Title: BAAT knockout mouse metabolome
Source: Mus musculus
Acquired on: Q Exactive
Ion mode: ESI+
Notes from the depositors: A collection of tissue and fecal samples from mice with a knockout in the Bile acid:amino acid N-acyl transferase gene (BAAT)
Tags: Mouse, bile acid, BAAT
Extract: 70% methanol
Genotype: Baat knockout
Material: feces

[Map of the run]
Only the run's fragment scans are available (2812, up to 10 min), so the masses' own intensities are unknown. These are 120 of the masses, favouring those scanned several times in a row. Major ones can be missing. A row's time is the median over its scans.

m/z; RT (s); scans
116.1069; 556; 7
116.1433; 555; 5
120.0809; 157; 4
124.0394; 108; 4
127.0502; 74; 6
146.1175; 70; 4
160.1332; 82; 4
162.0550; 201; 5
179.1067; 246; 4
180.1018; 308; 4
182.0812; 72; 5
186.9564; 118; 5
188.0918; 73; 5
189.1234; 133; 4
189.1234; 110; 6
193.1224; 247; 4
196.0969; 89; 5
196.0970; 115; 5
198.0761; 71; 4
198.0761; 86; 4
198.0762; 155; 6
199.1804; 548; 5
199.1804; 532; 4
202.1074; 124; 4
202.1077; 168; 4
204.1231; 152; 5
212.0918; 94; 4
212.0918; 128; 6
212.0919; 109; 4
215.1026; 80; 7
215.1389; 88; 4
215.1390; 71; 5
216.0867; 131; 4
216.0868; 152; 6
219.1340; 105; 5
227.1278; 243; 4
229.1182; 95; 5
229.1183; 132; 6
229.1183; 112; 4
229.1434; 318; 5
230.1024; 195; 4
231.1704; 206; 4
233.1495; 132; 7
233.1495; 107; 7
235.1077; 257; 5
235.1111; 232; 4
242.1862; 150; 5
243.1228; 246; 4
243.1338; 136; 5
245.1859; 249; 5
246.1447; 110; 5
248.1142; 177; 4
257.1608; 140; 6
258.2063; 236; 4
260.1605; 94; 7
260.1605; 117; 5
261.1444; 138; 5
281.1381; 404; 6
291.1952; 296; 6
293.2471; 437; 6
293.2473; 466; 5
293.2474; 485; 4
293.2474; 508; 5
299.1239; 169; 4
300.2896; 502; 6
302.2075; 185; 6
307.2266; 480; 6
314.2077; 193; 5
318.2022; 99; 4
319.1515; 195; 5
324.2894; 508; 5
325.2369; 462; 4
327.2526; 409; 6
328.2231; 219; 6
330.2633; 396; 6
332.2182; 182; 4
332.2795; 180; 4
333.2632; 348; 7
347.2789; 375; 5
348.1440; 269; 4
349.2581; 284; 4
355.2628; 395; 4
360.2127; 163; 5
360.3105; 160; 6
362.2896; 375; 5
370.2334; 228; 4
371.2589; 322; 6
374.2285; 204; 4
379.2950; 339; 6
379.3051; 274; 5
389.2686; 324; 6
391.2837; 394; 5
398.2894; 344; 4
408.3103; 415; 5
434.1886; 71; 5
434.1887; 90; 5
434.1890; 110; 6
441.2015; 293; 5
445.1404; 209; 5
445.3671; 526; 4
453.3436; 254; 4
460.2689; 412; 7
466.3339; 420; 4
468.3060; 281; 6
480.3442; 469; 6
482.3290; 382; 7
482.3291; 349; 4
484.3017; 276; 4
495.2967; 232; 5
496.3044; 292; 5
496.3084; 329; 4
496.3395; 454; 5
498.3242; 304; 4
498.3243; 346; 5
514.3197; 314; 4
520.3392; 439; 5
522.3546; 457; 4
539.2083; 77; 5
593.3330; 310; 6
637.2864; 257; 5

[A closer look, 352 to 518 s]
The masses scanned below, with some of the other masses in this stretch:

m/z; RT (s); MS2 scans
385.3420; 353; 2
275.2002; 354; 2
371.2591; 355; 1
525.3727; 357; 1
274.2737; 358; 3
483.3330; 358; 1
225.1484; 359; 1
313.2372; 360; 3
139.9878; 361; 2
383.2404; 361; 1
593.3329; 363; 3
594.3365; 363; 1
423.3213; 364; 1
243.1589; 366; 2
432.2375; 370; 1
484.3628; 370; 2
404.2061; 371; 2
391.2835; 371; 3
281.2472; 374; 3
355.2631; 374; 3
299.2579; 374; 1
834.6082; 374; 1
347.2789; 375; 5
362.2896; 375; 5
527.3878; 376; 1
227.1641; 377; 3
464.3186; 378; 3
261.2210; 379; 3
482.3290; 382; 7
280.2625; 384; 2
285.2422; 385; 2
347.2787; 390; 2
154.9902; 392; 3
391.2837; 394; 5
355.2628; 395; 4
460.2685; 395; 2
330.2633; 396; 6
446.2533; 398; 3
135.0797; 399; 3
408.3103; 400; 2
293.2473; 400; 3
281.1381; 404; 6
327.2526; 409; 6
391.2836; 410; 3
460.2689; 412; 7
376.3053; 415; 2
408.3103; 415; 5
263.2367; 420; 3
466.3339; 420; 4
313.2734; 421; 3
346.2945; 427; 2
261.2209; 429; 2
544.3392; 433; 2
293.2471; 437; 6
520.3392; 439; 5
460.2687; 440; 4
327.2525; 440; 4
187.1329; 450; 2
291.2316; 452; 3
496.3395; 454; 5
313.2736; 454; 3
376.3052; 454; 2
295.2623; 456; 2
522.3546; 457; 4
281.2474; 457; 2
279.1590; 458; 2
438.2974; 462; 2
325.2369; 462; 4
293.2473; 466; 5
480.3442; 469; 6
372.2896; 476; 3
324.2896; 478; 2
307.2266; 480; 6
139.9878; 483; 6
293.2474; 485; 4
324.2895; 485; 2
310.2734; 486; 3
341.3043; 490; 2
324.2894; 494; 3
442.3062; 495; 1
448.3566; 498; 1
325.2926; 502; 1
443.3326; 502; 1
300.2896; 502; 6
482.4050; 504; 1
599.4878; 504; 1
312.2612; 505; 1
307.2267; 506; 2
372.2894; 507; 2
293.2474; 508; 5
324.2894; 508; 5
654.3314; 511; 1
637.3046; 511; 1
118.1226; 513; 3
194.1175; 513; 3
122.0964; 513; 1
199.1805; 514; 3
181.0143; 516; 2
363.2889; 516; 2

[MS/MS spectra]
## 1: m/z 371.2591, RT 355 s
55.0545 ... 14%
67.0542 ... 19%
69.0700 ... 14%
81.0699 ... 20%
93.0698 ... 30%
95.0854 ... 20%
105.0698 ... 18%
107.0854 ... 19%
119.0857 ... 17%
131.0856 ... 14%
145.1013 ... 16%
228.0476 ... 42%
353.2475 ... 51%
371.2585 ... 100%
Neutral losses: H2O to 353.2475. Low-mass fragments fit 107.0854 C8H11+, 95.0854 C7H11+, 93.0698 C7H9+, 81.0699 C6H9+, 67.0542 C5H7+.

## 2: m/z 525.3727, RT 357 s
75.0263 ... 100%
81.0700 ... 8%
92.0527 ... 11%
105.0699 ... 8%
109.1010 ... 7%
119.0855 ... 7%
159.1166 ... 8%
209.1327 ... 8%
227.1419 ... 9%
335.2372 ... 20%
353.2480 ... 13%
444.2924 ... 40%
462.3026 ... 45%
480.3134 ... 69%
Low-mass fragments fit 159.1166 C12H15+, 119.0855 C9H11+, 109.1010 C8H13+, 105.0699 C8H9+, 81.0700 C6H9+. Formula candidates: C29H53N2O4S+ 0.11.

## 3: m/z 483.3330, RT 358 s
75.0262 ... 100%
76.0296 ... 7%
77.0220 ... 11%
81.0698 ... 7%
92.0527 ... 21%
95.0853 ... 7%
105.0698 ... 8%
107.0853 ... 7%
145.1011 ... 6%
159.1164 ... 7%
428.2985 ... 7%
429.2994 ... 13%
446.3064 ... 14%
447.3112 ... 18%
Neutral losses: 2 H2O to 447.3112. Best ion formula, uncertain: C27H47O7+. Another ion of the same compound would help confirm this. Much of the strong signal is not assigned to this ion.

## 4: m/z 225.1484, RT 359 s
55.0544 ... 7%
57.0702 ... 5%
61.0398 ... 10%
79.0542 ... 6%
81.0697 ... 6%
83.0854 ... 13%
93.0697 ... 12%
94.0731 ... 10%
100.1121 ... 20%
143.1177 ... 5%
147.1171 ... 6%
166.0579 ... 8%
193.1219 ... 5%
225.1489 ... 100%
Neutral losses: CH4O to 193.1219. Likely formula C13H20O3 ([M+H]+, ion C13H21O3+).

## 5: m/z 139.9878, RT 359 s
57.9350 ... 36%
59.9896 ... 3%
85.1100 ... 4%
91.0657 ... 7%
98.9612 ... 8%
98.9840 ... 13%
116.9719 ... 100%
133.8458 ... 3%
Reads as inorganic or metal-containing ion.

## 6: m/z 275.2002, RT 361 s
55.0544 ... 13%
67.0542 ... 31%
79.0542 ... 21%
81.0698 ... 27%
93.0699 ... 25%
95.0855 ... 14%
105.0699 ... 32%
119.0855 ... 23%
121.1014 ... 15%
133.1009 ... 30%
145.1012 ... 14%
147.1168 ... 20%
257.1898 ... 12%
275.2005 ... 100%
Neutral losses: H2O to 257.1898. Low-mass fragments fit 133.1009 C10H13+, 105.0699 C8H9+, 93.0699 C7H9+, 81.0698 C6H9+, 67.0542 C5H7+.

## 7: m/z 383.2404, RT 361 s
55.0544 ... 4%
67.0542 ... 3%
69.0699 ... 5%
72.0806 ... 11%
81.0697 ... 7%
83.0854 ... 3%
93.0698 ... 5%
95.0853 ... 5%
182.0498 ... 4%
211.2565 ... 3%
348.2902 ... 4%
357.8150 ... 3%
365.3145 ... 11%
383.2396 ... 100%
Best ion formula, uncertain: C19H36NaO6+. Another ion of the same compound would help confirm this.

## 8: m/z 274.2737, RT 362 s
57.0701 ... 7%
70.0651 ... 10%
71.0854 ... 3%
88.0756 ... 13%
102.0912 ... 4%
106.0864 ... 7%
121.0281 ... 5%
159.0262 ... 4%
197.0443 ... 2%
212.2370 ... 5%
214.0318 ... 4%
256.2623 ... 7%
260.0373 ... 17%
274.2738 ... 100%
Neutral losses: H2O to 256.2623. Fragments: 212.2370 C14H30N+, 71.0854 C5H11+, 57.0701 C4H9+. Composition C16H36NO2+; not identified further. Likely class: Fatty Acyls.

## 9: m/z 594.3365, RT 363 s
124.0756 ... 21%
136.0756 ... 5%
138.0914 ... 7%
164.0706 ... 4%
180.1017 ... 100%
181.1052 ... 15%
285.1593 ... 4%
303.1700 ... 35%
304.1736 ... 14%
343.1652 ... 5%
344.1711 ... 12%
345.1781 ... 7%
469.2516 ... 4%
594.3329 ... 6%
Best ion formula, uncertain: C33H45N4O6+. The selected precursor is its M+1 isotope peak.

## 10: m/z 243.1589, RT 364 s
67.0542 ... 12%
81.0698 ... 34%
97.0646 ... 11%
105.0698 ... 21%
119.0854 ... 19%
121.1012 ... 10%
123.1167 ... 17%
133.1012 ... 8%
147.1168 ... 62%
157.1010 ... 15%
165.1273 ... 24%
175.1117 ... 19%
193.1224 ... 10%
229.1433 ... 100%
A weak lead: FA 12:2;O2 methyl ester, C13H22O4, [M+H]+.

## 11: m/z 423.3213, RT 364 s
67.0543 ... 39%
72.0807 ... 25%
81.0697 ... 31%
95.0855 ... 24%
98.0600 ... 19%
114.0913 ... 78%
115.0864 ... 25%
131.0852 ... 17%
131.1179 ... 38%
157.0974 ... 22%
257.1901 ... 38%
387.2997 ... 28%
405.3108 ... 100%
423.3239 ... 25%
Neutral losses: H2O to 405.3108, 2 H2O to 387.2997. Likely formula C24H42N2O4 ([M+H]+, ion C24H43N2O4+). This scan alone may not settle the call.

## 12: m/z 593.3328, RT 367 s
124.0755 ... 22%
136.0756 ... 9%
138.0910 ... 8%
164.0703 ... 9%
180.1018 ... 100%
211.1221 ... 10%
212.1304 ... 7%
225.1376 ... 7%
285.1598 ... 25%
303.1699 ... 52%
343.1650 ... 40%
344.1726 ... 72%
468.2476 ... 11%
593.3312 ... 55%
Tentatively Urobilinogen, CCC1=C(C)C(Cc2[nH]c(Cc3[nH]c(CC4NC(=O)C(C)=C4CC)c(C)c3CCC(=O)O)c(CCC(=O)O)c2C)NC1=O (C33H44N4O6, [M+H]+). Likely class: Tetrapyrroles and derivatives.
Possible structures for C33H44N4O6 [M+H]+ (probability): Urobilinogen, CCC1=C(C)C(Cc2[nH]c(Cc3[nH]c(CC4NC(=O)C(C)=C4CC)c(C)c3CCC(=O)O)c(CCC(=O)O)c2C)NC1=O, p=69%; CCC1=C(C)C(Cc2[nH]c(Cc3[nH]c(CC4NC(=O)C(CC)=C4C)c(C)c3CCC(=O)O)c(CCC(=O)O)c2C)NC1=O, p=6%; none of these, p=25%

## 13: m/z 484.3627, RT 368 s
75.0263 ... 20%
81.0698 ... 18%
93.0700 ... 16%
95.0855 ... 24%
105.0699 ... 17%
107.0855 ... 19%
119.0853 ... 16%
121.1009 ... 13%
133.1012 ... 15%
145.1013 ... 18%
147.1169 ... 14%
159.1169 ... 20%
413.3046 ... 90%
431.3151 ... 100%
Fragments: 431.3151 C27H43O4+, 413.3046 C27H41O3+, 159.1169 C12H15+, 95.0855 C7H11+. Likely formula C27H46O6 ([M+NH4]+, ion C27H50NO6+).
Possible structures for C27H46O6 [M+NH4]+ (probability): CC(CCC(O)C(C)C(=O)O)C1CCC2C3C(O)CC4CC(O)CCC4(C)C3CC(O)C12C, p=16%; CC(CCCC(CO)C(=O)O)C1CCC2C3C(O)CC4CC(O)CCC4(C)C3CC(O)C12C, p=15%; CC(CC(O)CC(C)C1CCC2C3C(O)CC4CC(O)CCC4(C)C3CC(O)C12C)C(=O)O, p=9%; CC(CCCC(C)C1CCC2C3C(O)C(O)C4CC(O)CCC4(C)C3CC(O)C12C)C(=O)O, p=4%; CC(CCC(O)C(C)C1CCC2C3C(O)CC4CC(O)CCC4(C)C3CC(O)C12C)C(=O)O, p=3%; none of these, p=53%

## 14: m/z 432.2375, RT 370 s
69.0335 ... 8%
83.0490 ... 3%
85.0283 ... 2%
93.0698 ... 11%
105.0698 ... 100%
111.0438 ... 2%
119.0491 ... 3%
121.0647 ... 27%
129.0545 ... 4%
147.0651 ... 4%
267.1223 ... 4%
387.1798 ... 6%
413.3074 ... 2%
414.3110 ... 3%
Assigned ions: 121.0647 C8H9O+, 105.0698 C8H9+. Best ion formula, uncertain: C24H34NO6+.

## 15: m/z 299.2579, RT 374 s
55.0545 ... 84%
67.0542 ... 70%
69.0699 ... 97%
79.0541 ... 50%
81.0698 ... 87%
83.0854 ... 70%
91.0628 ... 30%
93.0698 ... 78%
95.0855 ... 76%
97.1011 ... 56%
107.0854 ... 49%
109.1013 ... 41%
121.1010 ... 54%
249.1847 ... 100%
Composition C18H35O3+; not identified further.

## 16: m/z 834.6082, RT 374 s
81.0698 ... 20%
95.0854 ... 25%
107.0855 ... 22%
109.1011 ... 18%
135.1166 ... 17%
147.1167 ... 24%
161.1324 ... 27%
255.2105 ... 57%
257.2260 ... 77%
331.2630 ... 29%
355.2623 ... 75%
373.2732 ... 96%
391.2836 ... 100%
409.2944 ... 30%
Best ion formula, uncertain: C48H84NO10+. Another ion of the same compound would help confirm this.

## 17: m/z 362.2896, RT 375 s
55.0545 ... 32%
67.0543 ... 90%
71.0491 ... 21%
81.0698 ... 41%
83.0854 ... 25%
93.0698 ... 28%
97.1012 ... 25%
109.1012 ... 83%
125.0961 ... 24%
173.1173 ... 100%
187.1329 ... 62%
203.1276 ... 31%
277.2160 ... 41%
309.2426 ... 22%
Likely formula C19H36O5 ([M+NH4]+, ion C19H40NO5+). Likely class: Fatty Acyls.

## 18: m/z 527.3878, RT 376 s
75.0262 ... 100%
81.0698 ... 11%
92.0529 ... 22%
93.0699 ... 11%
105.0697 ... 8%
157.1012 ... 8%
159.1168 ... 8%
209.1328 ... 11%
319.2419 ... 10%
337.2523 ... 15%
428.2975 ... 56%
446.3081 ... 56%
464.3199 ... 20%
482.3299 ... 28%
Neutral losses: C2H7N to 482.3299. Fragment formulas: 482.3299 C27H48NO4S+, 464.3199 C27H46NO3S+, 446.3081 C27H44NO2S+, 428.2975 C27H42NOS+, 92.0529 C3H10NS+, 75.0262 C3H7S+. Likely formula C29H51NO4S ([M+NH4]+, ion C29H55N2O4S+). Likely class: Steroids and steroid derivatives.

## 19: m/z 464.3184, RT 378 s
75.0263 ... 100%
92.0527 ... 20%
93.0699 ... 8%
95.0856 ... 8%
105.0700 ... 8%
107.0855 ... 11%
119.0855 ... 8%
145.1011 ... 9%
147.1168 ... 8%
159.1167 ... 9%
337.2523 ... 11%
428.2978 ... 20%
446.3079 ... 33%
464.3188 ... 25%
Neutral losses: H2O to 446.3079, 2 H2O to 428.2978. Fragment formulas: 446.3079 C27H44NO2S+, 75.0263 C3H7S+. Best ion formula, uncertain: C27H46NO3S+.

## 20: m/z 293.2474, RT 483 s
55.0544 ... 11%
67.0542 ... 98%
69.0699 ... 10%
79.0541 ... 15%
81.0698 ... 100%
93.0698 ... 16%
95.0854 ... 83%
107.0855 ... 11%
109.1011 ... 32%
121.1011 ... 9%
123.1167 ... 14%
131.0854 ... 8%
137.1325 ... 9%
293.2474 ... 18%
Peaks explained: 109.1011 C8H13+, 95.0854 C7H11+, 81.0698 C6H9+, 67.0542 C5H7+. A weak lead: FA 18:3 methyl ester, C19H32O2, [M+H]+.

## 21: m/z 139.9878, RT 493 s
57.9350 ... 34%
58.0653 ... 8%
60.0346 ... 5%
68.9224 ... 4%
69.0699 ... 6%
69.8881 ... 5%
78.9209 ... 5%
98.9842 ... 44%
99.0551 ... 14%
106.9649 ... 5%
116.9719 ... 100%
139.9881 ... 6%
Reads as inorganic or metal-containing ion. This scan alone may not settle the call.

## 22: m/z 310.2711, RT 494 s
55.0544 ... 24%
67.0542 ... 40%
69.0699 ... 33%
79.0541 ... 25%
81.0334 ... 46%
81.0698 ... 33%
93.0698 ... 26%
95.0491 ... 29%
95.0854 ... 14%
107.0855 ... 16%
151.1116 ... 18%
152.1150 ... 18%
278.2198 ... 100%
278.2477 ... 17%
Appears at about the same time as scan 20, and the two masses fit one molecule, C19H32O2, as [M+H]+ there and [M+NH4]+ here. Going by this scan only: Low-mass fragments fit 95.0491 C6H7O+, 81.0698 C6H9+, 81.0334 C5H5O+, 69.0699 C5H9+, 67.0542 C5H7+.

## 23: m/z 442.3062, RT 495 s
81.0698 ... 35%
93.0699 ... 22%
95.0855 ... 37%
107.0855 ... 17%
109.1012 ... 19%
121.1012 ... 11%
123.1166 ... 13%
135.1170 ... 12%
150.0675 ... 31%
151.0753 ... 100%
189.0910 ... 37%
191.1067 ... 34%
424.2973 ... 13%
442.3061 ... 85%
Low-mass fragments fit 109.1012 C8H13+, 107.0855 C8H11+, 95.0855 C7H11+, 93.0699 C7H9+, 81.0698 C6H9+.

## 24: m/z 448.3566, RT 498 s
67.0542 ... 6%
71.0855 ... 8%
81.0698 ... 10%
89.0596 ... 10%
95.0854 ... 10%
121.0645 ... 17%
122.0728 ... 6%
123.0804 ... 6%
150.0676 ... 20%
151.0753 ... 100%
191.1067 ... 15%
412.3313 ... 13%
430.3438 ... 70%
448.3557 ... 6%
Low-mass fragments fit 121.0645 C8H9O+, 95.0854 C7H11+, 89.0596 C4H9O2+, 81.0698 C6H9+, 71.0855 C5H11+.

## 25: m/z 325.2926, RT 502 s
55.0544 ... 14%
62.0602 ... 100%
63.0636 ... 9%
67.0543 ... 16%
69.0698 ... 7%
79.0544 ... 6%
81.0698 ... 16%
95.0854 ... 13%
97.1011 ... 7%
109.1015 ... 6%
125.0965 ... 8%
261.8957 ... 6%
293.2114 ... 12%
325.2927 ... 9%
Probably NAE 18:2, C20H37NO2, as [M+H]+. The selected precursor is its M+1 isotope peak.

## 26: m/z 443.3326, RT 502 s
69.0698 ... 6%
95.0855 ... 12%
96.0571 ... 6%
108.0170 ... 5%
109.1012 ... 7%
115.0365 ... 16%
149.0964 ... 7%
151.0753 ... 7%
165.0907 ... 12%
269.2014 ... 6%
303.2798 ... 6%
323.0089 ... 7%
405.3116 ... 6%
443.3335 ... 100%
Best ion formula, uncertain: C23H48NaO6+. Another ion of the same compound would help confirm this.

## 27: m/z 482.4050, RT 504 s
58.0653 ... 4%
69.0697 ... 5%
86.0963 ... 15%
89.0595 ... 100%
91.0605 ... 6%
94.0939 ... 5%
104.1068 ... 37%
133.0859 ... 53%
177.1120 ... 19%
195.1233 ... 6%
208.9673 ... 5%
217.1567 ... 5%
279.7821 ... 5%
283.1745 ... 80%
Assigned ions: 283.1745 C12H27O7+, 195.1233 C8H19O5+, 69.0697 C5H9+. Best ion formula, uncertain: C25H56NO7+.

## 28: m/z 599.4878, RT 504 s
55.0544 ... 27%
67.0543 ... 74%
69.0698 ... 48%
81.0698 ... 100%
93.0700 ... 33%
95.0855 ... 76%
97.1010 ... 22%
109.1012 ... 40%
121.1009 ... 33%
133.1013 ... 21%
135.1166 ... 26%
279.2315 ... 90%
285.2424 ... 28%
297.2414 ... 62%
Best ion formula, uncertain: C35H67O7+.

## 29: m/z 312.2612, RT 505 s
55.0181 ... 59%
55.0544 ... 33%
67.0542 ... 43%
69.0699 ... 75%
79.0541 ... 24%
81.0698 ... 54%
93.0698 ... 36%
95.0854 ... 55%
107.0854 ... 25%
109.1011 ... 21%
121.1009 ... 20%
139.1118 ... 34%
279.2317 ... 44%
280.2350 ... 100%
Neutral losses: CH4O to 280.2350. Composition C19H35O3+; not identified further. The selected precursor is its M+1 isotope peak.

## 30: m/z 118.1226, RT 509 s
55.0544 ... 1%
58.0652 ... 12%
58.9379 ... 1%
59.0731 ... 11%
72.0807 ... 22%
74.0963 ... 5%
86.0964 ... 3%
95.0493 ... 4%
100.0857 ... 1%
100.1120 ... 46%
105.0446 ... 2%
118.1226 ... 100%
Neutral losses: H2O to 100.1120, C2H6O to 72.0807. Tentatively N,N-Diethylethanolamine, CCN(CC)CCO (C6H15NO, [M+H]+). Likely class: Organonitrogen compounds.
Possible structures for C6H15NO [M+H]+ (probability): N,N-Diethylethanolamine, CCN(CC)CCO, p=60%; none of these, p=40%

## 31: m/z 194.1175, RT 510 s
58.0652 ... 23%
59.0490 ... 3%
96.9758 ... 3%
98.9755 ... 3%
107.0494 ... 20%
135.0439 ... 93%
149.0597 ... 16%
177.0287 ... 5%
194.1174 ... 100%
Neutral losses: C2H7N to 149.0597, C3H9N to 135.0439. Tentatively (4-carboxyphenyl)methyl-trimethylazanium, C[N+](C)(C)Cc1ccc(C(=O)O)cc1 (C11H16NO2, [M]+).
Possible structures for C11H16NO2 [M]+ (probability): (4-carboxyphenyl)methyl-trimethylazanium, C[N+](C)(C)Cc1ccc(C(=O)O)cc1, p=56%; (3-carboxyphenyl)methyl-trimethylazanium, C[N+](C)(C)Cc1cccc(C(=O)O)c1, p=6%; none of these, p=38%

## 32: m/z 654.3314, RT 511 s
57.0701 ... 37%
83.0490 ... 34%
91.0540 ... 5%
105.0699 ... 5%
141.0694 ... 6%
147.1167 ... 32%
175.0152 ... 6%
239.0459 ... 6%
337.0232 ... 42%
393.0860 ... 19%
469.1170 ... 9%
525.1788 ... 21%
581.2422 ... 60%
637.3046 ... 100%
Neutral losses: NH3 to 637.3046. Tentatively CC(C)(C)c1ccc(OP2(=O)OCC3(CO2)COP(=O)(Oc2ccc(C(C)(C)C)cc2C(C)(C)C)OC3)c(C(C)(C)C)c1 (C33H50O8P2, [M+NH4]+).
Possible structures for C33H50O8P2 [M+NH4]+ (probability): CC(C)(C)c1ccc(OP2(=O)OCC3(CO2)COP(=O)(Oc2ccc(C(C)(C)C)cc2C(C)(C)C)OC3)c(C(C)(C)C)c1, p=51%; none of these, p=49%

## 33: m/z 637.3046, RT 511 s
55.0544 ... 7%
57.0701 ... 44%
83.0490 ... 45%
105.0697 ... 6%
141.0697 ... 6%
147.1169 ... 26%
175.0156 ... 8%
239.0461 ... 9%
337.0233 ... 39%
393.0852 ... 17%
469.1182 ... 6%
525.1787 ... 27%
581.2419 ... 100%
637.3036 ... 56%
Elutes with scan 32, and the two masses fit one molecule, C33H50O8P2, as [M+NH4]+ there and [M+H]+ here. That would make the ion C33H51O8P2+.
Possible structures for C33H50O8P2 [M+H]+ (probability): CC(C)(C)c1ccc(OP2(=O)OCC3(CO2)COP(=O)(Oc2ccc(C(C)(C)C)cc2C(C)(C)C)OC3)c(C(C)(C)C)c1, p=49%; none of these, p=51%

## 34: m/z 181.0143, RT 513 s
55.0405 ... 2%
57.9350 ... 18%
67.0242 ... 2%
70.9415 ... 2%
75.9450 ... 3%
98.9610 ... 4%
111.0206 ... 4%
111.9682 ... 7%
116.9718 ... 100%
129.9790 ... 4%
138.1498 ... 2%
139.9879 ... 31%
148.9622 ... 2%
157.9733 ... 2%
Reads as inorganic or metal-containing ion.

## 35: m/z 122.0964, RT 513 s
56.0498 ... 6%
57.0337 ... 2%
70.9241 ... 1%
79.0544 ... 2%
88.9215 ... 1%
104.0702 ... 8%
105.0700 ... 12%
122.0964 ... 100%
Neutral losses: NH3 to 105.0700. Tentatively Phenethylamine, NCCc1ccccc1 (C8H11N, [M+H]+).
Possible structures for C8H11N [M+H]+ (probability): Phenethylamine, NCCc1ccccc1, p=50%; none of these, p=50%

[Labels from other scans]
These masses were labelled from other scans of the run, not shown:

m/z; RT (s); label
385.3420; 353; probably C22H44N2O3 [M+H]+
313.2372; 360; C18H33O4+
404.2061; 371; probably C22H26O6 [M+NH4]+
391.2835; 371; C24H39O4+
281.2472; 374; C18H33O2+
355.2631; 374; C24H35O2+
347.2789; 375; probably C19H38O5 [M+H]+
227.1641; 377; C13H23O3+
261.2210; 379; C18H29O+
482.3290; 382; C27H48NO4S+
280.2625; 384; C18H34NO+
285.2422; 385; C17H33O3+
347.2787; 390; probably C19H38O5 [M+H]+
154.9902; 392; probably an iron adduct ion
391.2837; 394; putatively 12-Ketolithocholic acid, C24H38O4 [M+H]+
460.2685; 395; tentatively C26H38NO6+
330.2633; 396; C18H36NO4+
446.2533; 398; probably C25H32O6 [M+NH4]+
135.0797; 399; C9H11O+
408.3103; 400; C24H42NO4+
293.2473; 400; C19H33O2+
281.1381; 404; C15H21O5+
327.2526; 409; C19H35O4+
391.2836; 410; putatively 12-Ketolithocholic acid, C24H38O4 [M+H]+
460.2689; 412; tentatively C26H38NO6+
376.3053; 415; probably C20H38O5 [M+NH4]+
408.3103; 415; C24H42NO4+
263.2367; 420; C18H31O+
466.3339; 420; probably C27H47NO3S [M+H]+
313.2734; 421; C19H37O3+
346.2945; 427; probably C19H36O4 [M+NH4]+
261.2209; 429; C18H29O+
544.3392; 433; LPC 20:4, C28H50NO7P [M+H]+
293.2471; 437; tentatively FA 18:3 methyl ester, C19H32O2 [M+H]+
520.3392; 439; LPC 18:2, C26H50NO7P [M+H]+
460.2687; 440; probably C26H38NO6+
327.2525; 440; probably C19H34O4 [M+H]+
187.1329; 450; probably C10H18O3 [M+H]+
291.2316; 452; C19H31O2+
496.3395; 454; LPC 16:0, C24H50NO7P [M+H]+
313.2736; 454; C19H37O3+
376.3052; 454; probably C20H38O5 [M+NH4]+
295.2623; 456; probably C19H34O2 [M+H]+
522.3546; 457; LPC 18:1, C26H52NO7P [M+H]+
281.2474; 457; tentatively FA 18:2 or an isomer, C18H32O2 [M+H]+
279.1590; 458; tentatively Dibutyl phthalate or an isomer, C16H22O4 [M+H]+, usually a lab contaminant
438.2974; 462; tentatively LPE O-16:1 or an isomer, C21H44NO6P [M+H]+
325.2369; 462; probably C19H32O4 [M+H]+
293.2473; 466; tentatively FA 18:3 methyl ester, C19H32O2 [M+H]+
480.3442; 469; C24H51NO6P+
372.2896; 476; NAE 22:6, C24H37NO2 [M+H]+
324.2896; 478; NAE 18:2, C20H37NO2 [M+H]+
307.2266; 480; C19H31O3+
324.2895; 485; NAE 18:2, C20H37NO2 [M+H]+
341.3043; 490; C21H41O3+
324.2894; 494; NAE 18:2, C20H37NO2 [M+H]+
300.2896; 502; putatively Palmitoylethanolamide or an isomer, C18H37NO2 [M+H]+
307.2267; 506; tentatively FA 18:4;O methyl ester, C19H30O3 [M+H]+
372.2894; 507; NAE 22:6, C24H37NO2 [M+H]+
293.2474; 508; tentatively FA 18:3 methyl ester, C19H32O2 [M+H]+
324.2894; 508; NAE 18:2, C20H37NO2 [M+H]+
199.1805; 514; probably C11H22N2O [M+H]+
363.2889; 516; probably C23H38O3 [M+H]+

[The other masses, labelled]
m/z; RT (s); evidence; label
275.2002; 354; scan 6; unassigned
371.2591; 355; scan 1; unassigned
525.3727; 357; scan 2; unassigned
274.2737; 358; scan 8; C16H36NO2+
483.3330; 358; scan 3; tentatively C27H47O7+ (the spectrum may be mixed)
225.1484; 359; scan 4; probably C13H20O3 [M+H]+
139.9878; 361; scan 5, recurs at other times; probably an inorganic or metal-containing ion (perhaps background, or a peak's tail)
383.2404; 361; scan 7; tentatively C19H36NaO6+
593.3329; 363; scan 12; tentatively Urobilinogen, C33H44N4O6 [M+H]+
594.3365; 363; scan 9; perhaps an isotope peak of C33H45N4O6+
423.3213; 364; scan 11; probably C24H42N2O4 [M+H]+
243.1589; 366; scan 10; tentatively FA 12:2;O2 methyl ester, C13H22O4 [M+H]+
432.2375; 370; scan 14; tentatively C24H34NO6+
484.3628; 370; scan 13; probably C27H46O6 [M+NH4]+
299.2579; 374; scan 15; C18H35O3+
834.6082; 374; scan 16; tentatively C48H84NO10+
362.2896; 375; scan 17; probably C19H36O5 [M+NH4]+
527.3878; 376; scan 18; probably C29H51NO4S [M+NH4]+
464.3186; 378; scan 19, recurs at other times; tentatively C27H46NO3S+ (perhaps background, or a peak's tail)
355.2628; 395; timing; probably [M+H-2H2O]+ of the molecule that gives 391.2837 (putatively 12-Ketolithocholic acid)
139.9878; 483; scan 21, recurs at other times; probably an inorganic or metal-containing ion (perhaps background, or a peak's tail)
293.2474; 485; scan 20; tentatively FA 18:3 methyl ester, C19H32O2 [M+H]+
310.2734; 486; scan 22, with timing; probably [M+NH4]+ of the molecule that gives 293.2474 (tentatively FA 18:3 methyl ester)
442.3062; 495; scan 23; unassigned
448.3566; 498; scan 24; unassigned
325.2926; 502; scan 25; perhaps an isotope peak of C20H38NO2+
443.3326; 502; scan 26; tentatively C23H48NaO6+
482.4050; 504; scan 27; tentatively C25H56NO7+
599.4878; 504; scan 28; tentatively C35H67O7+
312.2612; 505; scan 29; perhaps an isotope peak of C19H35O3+
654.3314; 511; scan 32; tentatively CC(C)(C)c1ccc(OP2(=O)OCC3(CO2)COP(=O)(Oc2ccc(C(C)(C)C)cc2C(C)(C)C)OC3)c(C(C)(C)C)c1, C33H50O8P2 [M+NH4]+, usually a lab contaminant
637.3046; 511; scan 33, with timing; probably [M+H]+ of the molecule that gives 654.3314 (C33H50O8P2), usually a lab contaminant
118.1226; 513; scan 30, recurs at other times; tentatively N,N-Diethylethanolamine, C6H15NO [M+H]+, usually a lab contaminant (perhaps background, or a peak's tail)
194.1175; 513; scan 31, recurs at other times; tentatively (4-carboxyphenyl)methyl-trimethylazanium, C11H16NO2 [M]+, usually a lab contaminant (perhaps background, or a peak's tail)
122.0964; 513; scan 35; tentatively Phenethylamine, C8H11N [M+H]+
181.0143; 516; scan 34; probably an inorganic or metal-containing ion

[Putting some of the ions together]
- At 394 s, 2 masses probably come from one molecule, putatively 12-Ketolithocholic acid (C24H38O4): 391.2837 [M+H]+ and 355.2628 [M+H-2H2O]+.
- At 485 s, 2 masses probably come from one molecule, tentatively FA 18:3 methyl ester (C19H32O2): 293.2474 [M+H]+ and 310.2734 [M+NH4]+.
- At 511 s, 2 masses probably come from one molecule, tentatively CC(C)(C)c1ccc(OP2(=O)OCC3(CO2)COP(=O)(Oc2ccc(C(C)(C)C)cc2C(C)(C)C)OC3)c(C(C)(C)C)c1 (C33H50O8P2), usually a lab contaminant: 654.3314 [M+NH4]+ and 637.3046 [M+H]+.